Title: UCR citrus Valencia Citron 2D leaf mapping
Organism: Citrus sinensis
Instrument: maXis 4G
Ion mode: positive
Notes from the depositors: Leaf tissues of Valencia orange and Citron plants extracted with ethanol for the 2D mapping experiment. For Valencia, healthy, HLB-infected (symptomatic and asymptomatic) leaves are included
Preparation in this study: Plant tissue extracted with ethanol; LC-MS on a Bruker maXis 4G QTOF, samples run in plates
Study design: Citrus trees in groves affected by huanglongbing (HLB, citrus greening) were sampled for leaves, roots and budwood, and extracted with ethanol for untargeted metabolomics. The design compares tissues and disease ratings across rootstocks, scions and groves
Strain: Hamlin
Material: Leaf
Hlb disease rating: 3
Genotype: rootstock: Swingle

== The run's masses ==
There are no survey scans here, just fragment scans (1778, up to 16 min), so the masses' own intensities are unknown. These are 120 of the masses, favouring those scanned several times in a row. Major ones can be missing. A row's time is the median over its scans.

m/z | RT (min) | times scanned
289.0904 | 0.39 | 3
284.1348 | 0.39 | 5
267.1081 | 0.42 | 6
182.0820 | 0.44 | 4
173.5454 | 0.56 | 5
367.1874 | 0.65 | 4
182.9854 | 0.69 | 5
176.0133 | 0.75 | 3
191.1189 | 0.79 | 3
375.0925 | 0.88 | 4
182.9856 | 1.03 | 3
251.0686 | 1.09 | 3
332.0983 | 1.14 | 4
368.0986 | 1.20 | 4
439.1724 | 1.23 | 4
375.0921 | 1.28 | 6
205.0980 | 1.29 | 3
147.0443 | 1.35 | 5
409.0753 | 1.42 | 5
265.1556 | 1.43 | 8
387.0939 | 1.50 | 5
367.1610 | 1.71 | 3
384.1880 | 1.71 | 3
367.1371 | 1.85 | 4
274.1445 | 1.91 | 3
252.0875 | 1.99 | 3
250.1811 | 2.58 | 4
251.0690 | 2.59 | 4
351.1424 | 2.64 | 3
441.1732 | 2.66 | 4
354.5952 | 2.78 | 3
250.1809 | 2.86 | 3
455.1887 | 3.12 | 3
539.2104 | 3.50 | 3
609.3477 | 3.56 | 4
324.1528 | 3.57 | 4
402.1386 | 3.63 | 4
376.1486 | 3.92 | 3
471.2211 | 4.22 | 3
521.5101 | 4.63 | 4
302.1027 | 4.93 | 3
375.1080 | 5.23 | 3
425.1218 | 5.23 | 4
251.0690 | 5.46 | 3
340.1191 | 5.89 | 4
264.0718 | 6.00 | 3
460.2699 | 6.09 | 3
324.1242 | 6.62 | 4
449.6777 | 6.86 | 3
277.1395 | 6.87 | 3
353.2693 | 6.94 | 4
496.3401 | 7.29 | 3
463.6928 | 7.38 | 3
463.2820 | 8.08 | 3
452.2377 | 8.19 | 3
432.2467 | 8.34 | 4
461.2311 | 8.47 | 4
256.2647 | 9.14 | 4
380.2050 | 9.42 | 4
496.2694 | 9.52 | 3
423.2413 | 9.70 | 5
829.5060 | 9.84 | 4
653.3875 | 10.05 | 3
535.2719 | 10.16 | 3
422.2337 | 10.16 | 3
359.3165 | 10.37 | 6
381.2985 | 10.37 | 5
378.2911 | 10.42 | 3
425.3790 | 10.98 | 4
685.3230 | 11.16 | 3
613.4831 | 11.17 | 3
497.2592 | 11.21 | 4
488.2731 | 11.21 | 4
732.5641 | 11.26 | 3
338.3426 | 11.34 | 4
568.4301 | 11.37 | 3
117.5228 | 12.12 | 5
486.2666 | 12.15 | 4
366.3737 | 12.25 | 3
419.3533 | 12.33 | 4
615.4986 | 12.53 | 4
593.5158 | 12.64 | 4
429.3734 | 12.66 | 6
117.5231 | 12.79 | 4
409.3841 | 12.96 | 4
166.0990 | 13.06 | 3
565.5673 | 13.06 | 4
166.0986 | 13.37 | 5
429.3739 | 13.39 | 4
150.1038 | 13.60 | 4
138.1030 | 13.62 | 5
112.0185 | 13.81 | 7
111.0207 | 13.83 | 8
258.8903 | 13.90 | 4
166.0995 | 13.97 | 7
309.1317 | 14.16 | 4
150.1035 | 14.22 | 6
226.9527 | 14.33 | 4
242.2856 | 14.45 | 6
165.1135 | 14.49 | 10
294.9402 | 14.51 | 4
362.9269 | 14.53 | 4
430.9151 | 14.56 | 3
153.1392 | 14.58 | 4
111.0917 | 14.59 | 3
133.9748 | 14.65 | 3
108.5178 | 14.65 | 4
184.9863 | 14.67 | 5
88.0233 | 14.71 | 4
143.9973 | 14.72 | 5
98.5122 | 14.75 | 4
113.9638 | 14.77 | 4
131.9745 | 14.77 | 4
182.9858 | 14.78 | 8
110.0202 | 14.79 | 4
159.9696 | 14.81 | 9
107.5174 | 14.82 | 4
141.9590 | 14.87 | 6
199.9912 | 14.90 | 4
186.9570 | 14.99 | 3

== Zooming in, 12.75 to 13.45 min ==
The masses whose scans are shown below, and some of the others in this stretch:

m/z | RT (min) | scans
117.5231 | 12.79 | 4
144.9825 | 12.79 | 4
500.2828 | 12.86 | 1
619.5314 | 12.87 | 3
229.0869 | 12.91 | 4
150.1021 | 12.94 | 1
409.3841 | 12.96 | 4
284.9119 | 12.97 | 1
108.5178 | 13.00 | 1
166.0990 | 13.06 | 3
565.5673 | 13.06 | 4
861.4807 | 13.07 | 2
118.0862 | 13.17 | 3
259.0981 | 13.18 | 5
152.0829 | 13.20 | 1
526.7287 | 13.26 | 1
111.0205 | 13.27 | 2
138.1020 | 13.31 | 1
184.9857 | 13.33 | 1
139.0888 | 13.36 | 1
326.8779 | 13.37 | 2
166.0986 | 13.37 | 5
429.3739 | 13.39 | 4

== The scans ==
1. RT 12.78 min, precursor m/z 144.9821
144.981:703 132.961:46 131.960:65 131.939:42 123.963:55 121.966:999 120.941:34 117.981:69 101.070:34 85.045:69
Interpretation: Likely inorganic or metal-containing ion. Estimated probability 0.80.

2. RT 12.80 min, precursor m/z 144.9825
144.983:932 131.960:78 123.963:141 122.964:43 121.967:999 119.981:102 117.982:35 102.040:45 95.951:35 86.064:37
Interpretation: Likely inorganic or metal-containing ion. Estimated probability 0.80.

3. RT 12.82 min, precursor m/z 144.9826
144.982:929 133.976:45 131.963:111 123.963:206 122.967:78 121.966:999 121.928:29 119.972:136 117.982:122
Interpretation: Likely inorganic or metal-containing ion. Estimated probability 0.80.

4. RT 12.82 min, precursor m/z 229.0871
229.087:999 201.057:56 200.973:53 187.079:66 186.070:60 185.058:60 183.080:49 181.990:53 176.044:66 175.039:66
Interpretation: Ion formula C14H13O3+; adduct and structure open. A better scan would help confirm this.

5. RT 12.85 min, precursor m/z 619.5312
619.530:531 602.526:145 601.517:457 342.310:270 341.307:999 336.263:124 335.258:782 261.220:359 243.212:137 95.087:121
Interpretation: Ion formula C39H71O5+; adduct and structure open. Estimated probability 1.00. Class: Glycerolipids.
Fragment ions:
619.530 precursor
601.517 C39H69O4+ (loss of H2O)
341.307 C21H41O3+
335.258 C21H35O3+
261.220 C18H29O+
243.212 C18H27+

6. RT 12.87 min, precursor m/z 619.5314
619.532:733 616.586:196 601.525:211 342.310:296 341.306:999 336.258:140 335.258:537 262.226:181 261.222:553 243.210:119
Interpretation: Ion formula probably C39H71O5+.
Fragment ions:
619.532 precursor
341.306 C21H41O3+
335.258 C21H35O3+
261.222 C18H29O+
243.210 C18H27+

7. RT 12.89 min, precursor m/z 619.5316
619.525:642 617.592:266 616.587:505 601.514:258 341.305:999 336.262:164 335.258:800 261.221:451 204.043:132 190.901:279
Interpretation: Ion formula probably C39H71O5+.
Fragment ions:
619.525 precursor
601.514 C39H69O4+ (loss of H2O)
341.305 C21H41O3+
335.258 C21H35O3+
261.221 C18H29O+

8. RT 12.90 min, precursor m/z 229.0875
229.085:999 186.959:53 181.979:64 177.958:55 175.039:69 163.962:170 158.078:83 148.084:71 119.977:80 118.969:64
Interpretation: Ion formula C14H13O3+; adduct and structure open. A better scan would help confirm this.

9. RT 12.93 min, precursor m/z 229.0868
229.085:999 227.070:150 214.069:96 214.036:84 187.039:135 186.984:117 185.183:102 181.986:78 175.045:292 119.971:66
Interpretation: Ion formula C14H13O3+; adduct and structure open. A better scan would help confirm this.

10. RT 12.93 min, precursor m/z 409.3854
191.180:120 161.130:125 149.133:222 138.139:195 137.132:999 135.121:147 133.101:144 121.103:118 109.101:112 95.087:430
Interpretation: Ion formula C30H49+; adduct and structure open. A better scan would help confirm this. Estimated probability 0.95.
Fragment ions:
191.180 C14H23+
149.133 C11H17+
137.132 C10H17+
133.101 C10H13+
109.101 C8H13+

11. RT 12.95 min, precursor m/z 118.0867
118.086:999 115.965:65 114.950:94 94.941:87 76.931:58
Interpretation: Ion formula probably C5H12NO2+.

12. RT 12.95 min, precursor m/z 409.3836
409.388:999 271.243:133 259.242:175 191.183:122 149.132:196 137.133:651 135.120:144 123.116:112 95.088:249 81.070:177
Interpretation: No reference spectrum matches. No formula scored well. Low-mass fragments fit 149.132 C11H17+, 137.133 C10H17+, 81.070 C6H9+.

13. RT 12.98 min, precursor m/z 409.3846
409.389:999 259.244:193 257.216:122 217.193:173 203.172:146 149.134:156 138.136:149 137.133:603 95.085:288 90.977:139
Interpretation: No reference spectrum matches. No formula scored well. Low-mass fragments fit 137.133 C10H17+, 95.085 C7H11+.

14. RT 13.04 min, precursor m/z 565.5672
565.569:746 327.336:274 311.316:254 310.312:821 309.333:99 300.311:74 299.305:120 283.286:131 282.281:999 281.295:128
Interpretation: [M+H]+ of C36H72N2O2; probably N-[2-(hexadecanoylamino)ethyl]octadecanamide, CCCCCCCCCCCCCCCCCC(=O)NCCNC(=O)CCCCCCCCCCCCCCC or a near isomer. Estimated probability 0.72.
Fragment ions:
565.569 precursor
327.336 C20H43N2O+
310.312 C20H40NO+
299.305 C18H39N2O+
282.281 C18H36NO+
281.295 C18H37N2+

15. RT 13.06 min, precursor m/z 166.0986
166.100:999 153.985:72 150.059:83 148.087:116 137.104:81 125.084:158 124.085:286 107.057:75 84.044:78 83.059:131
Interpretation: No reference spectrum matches. No formula scored well. Mass differences fit H2O to 148.087. Low-mass fragments fit 84.044 C4H6NO+. Commonly read as 84.044 (glutamate or glutamine fragment), though other structures fit.

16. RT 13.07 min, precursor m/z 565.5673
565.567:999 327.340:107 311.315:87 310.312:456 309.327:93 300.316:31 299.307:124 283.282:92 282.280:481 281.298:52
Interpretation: [M+H]+ of C36H72N2O2; probably N-[2-(hexadecanoylamino)ethyl]octadecanamide, CCCCCCCCCCCCCCCCCC(=O)NCCNC(=O)CCCCCCCCCCCCCCC or a near isomer. Estimated probability 0.73. Class: Fatty Acyls.
Fragment ions:
565.567 precursor
327.340 C20H43N2O+
310.312 C20H40NO+
309.327 C20H41N2+
299.307 C18H39N2O+
282.280 C18H36NO+

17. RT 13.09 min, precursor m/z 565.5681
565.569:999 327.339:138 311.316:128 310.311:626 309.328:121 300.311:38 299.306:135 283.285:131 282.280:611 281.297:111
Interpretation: [M+H]+ of C36H72N2O2; probably N-[2-(hexadecanoylamino)ethyl]octadecanamide, CCCCCCCCCCCCCCCCCC(=O)NCCNC(=O)CCCCCCCCCCCCCCC or a near isomer. Estimated probability 0.73. Class: Fatty Acyls.
Fragment ions:
565.569 precursor
327.339 C20H43N2O+
310.311 C20H40NO+
309.328 C20H41N2+
299.306 C18H39N2O+
282.280 C18H36NO+
281.297 C18H37N2+

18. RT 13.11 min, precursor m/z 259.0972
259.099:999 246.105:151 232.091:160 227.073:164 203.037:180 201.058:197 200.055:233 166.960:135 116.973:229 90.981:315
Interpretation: Ion formula probably C15H15O4+. Some main peaks are unassigned, so the spectrum may be mixed.

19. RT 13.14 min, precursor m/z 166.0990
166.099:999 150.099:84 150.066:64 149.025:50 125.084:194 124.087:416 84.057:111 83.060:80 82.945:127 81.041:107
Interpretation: Ion formula probably C8H12N3O+. A better scan would help confirm this. Estimated probability 0.76.
Possible structures for C8H11N3O [M+H]+ (probability):
N-(2,5-dimethylpyrimidin-4-yl)acetamide, CC(=O)Nc1nc(C)ncc1C (in silico) (0.06)
CC(=O)Nc1cnc(C)nc1C (in silico) (0.03)
CC(=O)Nc1nc(C)cnc1C (in silico) (0.03)
not listed (0.88)
Fragment ions:
166.099 precursor
150.066 C7H8N3O+ (loss of CH4)
124.087 C6H10N3+ (loss of C2H2O)
83.060 C4H7N2+ (loss of C4H5NO)

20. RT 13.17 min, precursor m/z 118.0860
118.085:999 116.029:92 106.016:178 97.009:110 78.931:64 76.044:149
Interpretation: Ion formula probably C5H12NO2+.

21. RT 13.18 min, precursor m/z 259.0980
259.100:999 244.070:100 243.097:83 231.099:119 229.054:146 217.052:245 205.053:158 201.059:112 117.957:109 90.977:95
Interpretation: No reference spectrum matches. No formula scored well. Mass differences fit C3H6 to 217.052.

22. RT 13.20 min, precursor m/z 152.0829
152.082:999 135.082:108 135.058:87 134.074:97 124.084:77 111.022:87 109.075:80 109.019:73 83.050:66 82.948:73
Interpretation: Ion formula probably C7H10N3O+. A better scan would help confirm this.

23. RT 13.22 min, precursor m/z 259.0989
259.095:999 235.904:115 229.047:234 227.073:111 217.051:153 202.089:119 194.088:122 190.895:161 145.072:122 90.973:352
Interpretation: Ion formula C15H15O4+; adduct and structure open. A better scan would help confirm this. Some main peaks are unassigned, so the spectrum may be mixed.

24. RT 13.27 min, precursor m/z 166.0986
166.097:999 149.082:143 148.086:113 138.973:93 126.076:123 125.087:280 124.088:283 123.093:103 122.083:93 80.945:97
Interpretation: Ion formula C8H12N3O+; adduct and structure open. A better scan would help confirm this.

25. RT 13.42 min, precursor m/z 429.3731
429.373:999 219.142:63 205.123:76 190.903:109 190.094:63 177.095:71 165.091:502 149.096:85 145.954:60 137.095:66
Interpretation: Ion formula C29H49O2+; adduct and structure open. Estimated probability 0.96.
Fragment ions:
429.373 precursor
205.123 C13H17O2+
165.091 C10H13O2+
149.096 C10H13O+
137.095 C9H13O+

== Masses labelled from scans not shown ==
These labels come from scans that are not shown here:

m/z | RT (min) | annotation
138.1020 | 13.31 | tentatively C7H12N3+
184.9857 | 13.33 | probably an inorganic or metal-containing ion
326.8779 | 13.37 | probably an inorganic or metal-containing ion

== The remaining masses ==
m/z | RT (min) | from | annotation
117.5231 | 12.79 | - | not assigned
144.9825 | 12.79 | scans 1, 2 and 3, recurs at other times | probably an inorganic or metal-containing ion (perhaps background, or a peak's tail)
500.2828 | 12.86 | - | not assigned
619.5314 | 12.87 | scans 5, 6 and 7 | C39H71O5+
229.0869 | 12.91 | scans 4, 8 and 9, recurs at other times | probably C14H13O3+ (perhaps background, or a peak's tail)
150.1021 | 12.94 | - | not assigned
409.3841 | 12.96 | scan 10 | probably C30H49+
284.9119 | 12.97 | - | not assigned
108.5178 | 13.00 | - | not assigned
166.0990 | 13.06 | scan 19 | tentatively C8H12N3O+
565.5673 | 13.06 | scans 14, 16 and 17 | likely N-[2-(hexadecanoylamino)ethyl]octadecanamide or an isomer, C36H72N2O2 [M+H]+, usually a lab contaminant
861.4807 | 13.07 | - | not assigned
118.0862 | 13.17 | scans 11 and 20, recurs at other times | tentatively C5H12NO2+ (perhaps background, or a peak's tail)
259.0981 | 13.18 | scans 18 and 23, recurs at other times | tentatively C15H15O4+ (the spectrum may be mixed) (perhaps background, or a peak's tail)
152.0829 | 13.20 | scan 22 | tentatively C7H10N3O+
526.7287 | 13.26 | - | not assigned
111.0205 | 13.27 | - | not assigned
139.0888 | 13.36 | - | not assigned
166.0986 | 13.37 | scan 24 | probably C8H12N3O+
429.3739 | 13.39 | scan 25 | C29H49O2+